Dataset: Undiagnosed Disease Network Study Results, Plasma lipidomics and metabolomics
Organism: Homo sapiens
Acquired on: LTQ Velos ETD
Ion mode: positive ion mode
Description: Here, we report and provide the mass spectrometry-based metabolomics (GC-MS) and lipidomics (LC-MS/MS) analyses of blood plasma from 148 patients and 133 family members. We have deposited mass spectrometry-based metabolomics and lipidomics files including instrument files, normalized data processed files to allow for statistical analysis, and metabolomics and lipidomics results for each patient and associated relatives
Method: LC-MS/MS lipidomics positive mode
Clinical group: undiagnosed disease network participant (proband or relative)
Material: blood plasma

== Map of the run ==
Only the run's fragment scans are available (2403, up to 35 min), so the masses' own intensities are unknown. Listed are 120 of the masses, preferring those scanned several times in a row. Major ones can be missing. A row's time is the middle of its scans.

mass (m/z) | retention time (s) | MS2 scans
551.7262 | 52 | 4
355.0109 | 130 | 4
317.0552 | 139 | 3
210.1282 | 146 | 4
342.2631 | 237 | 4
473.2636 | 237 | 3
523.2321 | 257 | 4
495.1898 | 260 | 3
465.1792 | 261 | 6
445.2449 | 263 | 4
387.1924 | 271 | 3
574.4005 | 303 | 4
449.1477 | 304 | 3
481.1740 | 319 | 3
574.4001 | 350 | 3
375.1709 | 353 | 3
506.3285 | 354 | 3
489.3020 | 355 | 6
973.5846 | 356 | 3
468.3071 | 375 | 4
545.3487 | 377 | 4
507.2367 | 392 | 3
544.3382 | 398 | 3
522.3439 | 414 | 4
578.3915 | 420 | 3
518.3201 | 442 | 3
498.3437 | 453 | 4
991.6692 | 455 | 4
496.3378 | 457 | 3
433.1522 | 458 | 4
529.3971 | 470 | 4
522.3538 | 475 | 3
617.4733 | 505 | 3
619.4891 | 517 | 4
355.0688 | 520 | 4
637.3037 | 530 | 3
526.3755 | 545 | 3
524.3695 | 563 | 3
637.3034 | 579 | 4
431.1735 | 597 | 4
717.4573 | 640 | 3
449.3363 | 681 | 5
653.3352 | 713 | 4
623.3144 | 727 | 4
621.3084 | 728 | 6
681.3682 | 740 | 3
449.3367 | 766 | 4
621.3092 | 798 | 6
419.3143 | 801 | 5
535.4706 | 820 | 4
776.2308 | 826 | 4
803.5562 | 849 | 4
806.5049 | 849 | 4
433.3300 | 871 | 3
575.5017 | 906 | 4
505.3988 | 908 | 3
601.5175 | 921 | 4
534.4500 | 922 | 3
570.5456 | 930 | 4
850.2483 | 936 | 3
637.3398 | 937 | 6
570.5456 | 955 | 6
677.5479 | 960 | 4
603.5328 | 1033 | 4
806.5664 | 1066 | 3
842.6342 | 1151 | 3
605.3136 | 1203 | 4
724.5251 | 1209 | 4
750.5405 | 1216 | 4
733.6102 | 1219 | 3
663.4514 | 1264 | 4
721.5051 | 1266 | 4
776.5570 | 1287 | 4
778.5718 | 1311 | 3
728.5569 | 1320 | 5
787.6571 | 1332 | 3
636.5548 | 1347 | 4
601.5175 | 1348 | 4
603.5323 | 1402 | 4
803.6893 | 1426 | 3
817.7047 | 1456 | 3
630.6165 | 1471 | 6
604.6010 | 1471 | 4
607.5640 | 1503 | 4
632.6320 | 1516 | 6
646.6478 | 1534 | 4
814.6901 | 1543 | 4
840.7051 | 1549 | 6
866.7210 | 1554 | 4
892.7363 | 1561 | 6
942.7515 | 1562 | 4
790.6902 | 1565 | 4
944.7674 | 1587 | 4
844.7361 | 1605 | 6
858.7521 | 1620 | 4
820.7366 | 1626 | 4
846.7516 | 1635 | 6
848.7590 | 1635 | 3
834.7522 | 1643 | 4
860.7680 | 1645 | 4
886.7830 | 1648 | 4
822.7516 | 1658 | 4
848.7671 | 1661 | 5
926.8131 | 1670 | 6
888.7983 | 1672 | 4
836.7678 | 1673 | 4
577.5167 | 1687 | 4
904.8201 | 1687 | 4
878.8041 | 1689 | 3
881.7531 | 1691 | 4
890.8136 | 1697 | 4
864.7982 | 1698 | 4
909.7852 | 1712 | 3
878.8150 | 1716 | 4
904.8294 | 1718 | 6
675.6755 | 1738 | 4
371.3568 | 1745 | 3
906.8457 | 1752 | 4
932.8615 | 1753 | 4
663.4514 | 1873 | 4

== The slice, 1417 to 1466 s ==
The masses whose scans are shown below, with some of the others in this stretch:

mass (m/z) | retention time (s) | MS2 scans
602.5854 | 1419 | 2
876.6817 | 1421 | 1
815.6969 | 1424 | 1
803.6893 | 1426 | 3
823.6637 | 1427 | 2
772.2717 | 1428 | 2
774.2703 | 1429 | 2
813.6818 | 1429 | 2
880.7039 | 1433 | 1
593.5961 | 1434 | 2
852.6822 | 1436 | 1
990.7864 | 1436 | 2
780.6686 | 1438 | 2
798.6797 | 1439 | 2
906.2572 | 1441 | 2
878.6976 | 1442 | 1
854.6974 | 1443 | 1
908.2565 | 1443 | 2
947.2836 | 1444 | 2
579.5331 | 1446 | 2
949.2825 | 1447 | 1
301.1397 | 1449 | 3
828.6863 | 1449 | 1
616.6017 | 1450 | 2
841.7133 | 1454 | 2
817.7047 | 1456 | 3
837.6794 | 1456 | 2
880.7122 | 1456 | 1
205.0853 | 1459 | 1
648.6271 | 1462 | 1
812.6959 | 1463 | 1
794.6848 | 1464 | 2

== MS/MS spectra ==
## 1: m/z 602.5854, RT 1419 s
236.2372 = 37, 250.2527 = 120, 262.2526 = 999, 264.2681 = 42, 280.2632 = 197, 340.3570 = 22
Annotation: Ion formula C40H76NO2+; adduct and structure open. (p = 1.00). Likely class: Fatty Acyls.
Peak assignments:
  250.2527 C17H32N+
  262.2526 C18H32N+
  264.2681 C18H34N+
  280.2632 C18H34NO+

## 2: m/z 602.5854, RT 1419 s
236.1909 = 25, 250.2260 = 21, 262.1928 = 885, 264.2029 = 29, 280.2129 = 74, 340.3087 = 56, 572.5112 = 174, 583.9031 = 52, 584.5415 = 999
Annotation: Ion formula C40H76NO2+; adduct and structure open. A better scan would help confirm this. Some main peaks are unassigned, so the spectrum may be mixed.

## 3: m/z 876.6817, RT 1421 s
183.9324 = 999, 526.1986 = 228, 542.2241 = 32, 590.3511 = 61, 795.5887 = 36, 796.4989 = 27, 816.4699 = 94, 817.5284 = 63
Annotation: Best ion formula, uncertain: C52H95NO7P+. A better scan would help confirm this. Some main peaks are unassigned, so the spectrum may be mixed.

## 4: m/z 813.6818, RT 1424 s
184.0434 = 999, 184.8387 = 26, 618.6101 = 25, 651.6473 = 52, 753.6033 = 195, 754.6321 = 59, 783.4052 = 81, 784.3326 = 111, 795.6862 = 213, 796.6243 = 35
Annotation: A weak lead: SM 42:2;O2, C47H93N2O6P, [M+H]+. A better scan would help confirm this. (p = 0.68).
Peak assignments:
  753.6033 C44H84NO6P+•

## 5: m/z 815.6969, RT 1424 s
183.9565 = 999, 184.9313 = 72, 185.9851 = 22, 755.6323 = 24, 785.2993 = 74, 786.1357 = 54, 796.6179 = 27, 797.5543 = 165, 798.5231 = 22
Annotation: Best ion formula, uncertain: C47H96N2O6P+. This ion alone may not settle the call.

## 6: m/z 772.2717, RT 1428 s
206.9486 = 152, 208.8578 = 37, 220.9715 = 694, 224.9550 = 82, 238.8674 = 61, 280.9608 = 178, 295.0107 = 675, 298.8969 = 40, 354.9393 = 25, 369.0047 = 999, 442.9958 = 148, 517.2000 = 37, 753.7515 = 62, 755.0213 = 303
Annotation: Reads as siloxane background ion. A better scan would help confirm this. (p = 0.93)

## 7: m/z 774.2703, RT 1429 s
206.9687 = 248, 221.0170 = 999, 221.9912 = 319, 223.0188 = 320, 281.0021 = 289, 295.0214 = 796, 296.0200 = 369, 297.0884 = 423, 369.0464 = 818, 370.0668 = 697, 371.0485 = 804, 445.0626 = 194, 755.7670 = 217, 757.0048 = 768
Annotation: Reads as siloxane background ion. A better scan would help confirm this. (p = 0.93)

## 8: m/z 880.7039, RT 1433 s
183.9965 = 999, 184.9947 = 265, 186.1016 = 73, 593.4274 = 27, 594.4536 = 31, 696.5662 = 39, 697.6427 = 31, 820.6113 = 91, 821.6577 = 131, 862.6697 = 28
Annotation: Best ion formula, uncertain: C52H97NO7P+. What was isolated is the M+2 isotope of that ion.

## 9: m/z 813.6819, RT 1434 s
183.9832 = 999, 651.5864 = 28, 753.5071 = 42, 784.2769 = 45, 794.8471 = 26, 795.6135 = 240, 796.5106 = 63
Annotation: Best ion formula, uncertain: C47H94N2O6P+. A better scan would help confirm this. Some main peaks are unassigned, so the spectrum may be mixed.

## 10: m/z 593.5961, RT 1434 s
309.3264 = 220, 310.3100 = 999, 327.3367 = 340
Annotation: Likely CCCCCCCCCCCCCCCCCC(=O)NCCNC(=O)CCCCCCCCCCCCCCCCC or a close isomer (C38H76N2O2, [M+H]+). (p = 0.75). Likely class: Fatty Acyls.
Peak assignments:
  309.3264 C20H41N2+
  310.3100 C20H40NO+
  327.3367 C20H43N2O+

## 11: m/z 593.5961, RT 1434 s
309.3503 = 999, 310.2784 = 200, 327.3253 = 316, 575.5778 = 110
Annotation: Best ion formula, uncertain: C38H77N2O2+. (p = 0.63).
Peak assignments:
  309.3503 C22H45+
  327.3253 C21H43O2+
Possible structures for C38H76N2O2 [M+H]+ (probability):
  CCCCCCCCCCCCCCCCCC(=O)NCCNC(=O)CCCCCCCCCCCCCCCCC (12%)
  something else (88%)

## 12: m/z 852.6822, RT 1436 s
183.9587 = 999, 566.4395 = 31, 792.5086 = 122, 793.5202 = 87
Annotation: Best ion formula, uncertain: C50H95NO7P+. A better scan would help confirm this. Some main peaks are unassigned, so the spectrum may be mixed.

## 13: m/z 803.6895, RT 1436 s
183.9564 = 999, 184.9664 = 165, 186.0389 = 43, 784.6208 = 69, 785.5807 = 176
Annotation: Best ion formula, uncertain: C46H94N2O6P+. What was isolated is the M+2 isotope of that ion.

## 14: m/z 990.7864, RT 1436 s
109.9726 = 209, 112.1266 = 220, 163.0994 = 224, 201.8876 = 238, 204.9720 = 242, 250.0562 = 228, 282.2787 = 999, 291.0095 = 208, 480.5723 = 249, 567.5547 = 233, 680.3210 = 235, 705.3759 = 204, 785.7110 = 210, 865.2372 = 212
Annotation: Best ion formula, uncertain: C59H109NO8P+.

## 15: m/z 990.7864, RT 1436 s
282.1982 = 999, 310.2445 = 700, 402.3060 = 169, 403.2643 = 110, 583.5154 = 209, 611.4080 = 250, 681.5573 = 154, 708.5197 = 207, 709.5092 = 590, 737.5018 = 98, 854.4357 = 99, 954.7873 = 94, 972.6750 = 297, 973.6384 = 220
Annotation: Best ion formula, uncertain: C59H109NO8P+.

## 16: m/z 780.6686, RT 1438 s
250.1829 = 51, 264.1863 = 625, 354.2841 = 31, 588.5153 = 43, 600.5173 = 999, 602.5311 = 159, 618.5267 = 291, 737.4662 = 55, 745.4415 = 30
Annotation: Likely formula C47H91NO8 ([M+H-H2O]+, ion C47H90NO7+). (p = 0.92). Likely class: Sphingolipids. A better scan would help confirm this.
Peak assignments:
  264.1863 C20H24+•
  600.5173 C35H70NO6+

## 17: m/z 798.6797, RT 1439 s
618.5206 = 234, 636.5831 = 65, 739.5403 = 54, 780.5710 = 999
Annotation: Ion formula C47H92NO8+; adduct and structure open. A better scan would help confirm this. Some main peaks are unassigned, so the spectrum may be mixed.

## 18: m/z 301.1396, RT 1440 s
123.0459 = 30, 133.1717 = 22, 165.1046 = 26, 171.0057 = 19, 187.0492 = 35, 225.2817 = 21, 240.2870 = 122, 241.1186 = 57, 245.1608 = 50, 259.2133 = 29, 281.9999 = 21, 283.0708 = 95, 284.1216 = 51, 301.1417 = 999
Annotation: Ion formula C16H22NaO4+; adduct and structure open. This ion alone may not settle the call.

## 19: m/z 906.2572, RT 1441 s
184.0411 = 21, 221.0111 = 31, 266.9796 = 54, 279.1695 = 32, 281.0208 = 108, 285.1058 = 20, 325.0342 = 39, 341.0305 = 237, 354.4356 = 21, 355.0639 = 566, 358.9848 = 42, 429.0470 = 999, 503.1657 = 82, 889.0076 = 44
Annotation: Reads as siloxane background ion. A better scan would help confirm this. (p = 0.93)

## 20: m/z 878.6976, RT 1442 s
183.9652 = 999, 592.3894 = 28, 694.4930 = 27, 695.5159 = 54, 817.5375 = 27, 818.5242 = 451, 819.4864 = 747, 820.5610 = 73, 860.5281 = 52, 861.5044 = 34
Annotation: Best ion formula, uncertain: C52H97NO7P+. A better scan would help confirm this.

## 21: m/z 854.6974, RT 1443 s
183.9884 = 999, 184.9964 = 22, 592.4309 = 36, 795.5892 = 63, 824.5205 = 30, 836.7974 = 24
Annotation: Best ion formula, uncertain: C50H97NO7P+. A better scan would help confirm this.

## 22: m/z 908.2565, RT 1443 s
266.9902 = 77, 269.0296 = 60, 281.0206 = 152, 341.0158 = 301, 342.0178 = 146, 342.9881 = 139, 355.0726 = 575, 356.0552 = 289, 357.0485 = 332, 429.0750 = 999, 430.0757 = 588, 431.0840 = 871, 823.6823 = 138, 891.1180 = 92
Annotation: Reads as siloxane background ion. A better scan would help confirm this. (p = 0.93)

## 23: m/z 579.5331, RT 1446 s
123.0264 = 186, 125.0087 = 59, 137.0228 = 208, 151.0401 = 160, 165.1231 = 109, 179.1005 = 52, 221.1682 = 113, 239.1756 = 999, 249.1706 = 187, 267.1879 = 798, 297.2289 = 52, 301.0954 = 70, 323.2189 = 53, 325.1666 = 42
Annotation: Ion formula C37H71O4+; adduct and structure open. A better scan would help confirm this.

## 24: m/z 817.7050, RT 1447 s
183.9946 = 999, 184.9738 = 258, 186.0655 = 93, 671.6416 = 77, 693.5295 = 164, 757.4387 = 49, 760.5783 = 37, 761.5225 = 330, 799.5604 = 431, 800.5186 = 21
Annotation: Best ion formula, uncertain: C47H96N2O6P+. What was isolated is the M+2 isotope of that ion.

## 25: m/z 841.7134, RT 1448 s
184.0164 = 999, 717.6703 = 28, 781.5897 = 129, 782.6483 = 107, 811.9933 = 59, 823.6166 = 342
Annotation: Probably SM 44:2;O2, C49H97N2O6P, as [M+H]+. A better scan would help confirm this. (p = 0.84).
Peak assignments:
  184.0164 C7H7NO3P+

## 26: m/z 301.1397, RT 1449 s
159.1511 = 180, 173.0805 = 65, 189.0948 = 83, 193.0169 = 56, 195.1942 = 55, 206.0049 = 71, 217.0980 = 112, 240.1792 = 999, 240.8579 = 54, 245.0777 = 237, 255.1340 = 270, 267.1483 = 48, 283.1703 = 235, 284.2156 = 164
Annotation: Best ion formula, uncertain: C16H22NaO4+.

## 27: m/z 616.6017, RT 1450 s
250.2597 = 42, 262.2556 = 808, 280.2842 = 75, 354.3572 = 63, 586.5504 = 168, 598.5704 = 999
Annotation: Best ion formula, uncertain: C41H78NO2+.

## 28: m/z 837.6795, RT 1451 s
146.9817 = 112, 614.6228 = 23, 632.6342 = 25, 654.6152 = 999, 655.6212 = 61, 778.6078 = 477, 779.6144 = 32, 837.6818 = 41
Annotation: Probably SM 42:1;O2, C47H95N2O6P, as [M+Na]+. (p = 0.83).
Peak assignments:
  146.9817 C2H5NaO4P+
  778.6078 C44H86NNaO6P+
  837.6818 precursor

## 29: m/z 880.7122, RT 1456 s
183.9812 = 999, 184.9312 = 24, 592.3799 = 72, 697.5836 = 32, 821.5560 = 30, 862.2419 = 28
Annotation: Best ion formula, uncertain: C52H99NO7P+. A better scan would help confirm this.

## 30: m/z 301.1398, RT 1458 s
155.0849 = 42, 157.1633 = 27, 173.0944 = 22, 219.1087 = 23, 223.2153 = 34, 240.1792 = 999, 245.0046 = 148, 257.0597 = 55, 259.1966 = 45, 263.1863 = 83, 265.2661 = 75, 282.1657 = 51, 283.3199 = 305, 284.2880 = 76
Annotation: Best ion formula, uncertain: C16H22NaO4+. This ion alone may not settle the call.

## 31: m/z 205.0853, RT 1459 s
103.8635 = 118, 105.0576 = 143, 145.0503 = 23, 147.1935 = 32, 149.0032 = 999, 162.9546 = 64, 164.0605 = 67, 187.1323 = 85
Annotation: Best ion formula, uncertain: C12H13O3+. A better scan would help confirm this. Some main peaks are unassigned, so the spectrum may be mixed.

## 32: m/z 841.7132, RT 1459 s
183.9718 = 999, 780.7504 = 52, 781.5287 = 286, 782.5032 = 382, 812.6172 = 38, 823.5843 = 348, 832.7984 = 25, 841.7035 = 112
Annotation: Best ion formula, uncertain: C49H98N2O6P+. A better scan would help confirm this. Some main peaks are unassigned, so the spectrum may be mixed.

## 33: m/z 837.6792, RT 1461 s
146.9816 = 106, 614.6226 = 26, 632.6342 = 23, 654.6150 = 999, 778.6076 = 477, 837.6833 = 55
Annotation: Probably SM 42:1;O2, C47H95N2O6P, as [M+Na]+. (p = 0.83).
Peak assignments:
  146.9816 C2H5NaO4P+
  778.6076 C44H86NNaO6P+
  837.6833 precursor

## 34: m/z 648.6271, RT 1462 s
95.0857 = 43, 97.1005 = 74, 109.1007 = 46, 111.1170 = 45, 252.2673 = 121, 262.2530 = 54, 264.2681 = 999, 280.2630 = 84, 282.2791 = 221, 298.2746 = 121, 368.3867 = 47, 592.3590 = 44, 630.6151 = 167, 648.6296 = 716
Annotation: ceramide; Cer 18:1;O2/24:1; C42H81NO3; [M+H]+.
Peak assignments:
  95.0857 C7H11+
  97.1005 C7H13+
  109.1007 C8H13+
  111.1170 C8H15+
  252.2673 C17H34N+
  262.2530 C18H32N+
  264.2681 C18H34N+
  280.2630 C18H34NO+
  282.2791 C18H36NO+
  298.2746 C18H36NO2+
  630.6151 C42H80NO2+
  648.6296 precursor

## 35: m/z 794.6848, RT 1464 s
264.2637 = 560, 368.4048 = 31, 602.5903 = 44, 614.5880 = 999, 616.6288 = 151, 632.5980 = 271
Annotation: Probably HexCer 42:1;O2, C48H93NO8, as [M+H-H2O]+. (p = 0.73).
Peak assignments:
  614.5880 C41H76NO2+
  632.5980 C41H78NO3+

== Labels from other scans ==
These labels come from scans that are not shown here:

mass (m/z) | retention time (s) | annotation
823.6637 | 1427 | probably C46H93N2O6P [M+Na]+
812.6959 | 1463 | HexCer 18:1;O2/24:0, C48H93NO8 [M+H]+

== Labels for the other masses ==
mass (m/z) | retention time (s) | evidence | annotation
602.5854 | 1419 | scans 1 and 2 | C40H76NO2+
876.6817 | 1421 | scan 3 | tentatively C52H95NO7P+ (the spectrum may be mixed)
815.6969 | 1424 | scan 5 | tentatively C47H96N2O6P+
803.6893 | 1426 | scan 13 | perhaps an isotope peak of C46H94N2O6P+
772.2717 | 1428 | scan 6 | probably a siloxane background ion
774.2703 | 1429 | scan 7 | probably a siloxane background ion
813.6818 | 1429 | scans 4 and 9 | tentatively SM 42:2;O2, C47H93N2O6P [M+H]+
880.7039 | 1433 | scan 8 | perhaps an isotope peak of C52H97NO7P+
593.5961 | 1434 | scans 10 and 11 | likely CCCCCCCCCCCCCCCCCC(=O)NCCNC(=O)CCCCCCCCCCCCCCCCC or an isomer, C38H76N2O2 [M+H]+, usually a lab contaminant
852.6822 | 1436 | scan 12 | tentatively C50H95NO7P+ (the spectrum may be mixed)
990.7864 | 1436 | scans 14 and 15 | tentatively C59H109NO8P+
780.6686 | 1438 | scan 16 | probably C47H91NO8 [M+H-H2O]+
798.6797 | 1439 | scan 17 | probably C47H92NO8+ (the spectrum may be mixed)
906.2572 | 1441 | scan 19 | probably a siloxane background ion
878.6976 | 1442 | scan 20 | tentatively C52H97NO7P+
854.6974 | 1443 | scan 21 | tentatively C50H97NO7P+
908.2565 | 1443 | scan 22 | probably a siloxane background ion
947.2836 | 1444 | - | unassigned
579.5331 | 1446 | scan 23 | probably C37H71O4+
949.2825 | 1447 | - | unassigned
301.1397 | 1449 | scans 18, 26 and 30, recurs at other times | probably C16H22NaO4+ (perhaps background, or a peak's tail)
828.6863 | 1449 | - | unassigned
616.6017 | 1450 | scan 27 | tentatively C41H78NO2+
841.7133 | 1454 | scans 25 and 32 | likely SM 44:2;O2, C49H97N2O6P [M+H]+
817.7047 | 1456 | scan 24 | perhaps an isotope peak of C47H96N2O6P+
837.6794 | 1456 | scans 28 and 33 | likely SM 42:1;O2, C47H95N2O6P [M+Na]+
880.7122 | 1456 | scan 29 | tentatively C52H99NO7P+
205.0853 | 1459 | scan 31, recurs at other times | tentatively C12H13O3+ (the spectrum may be mixed) (perhaps background, or a peak's tail)
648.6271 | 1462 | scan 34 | Cer 18:1;O2/24:1, C42H81NO3 [M+H]+
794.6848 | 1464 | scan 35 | likely HexCer 42:1;O2, C48H93NO8 [M+H-H2O]+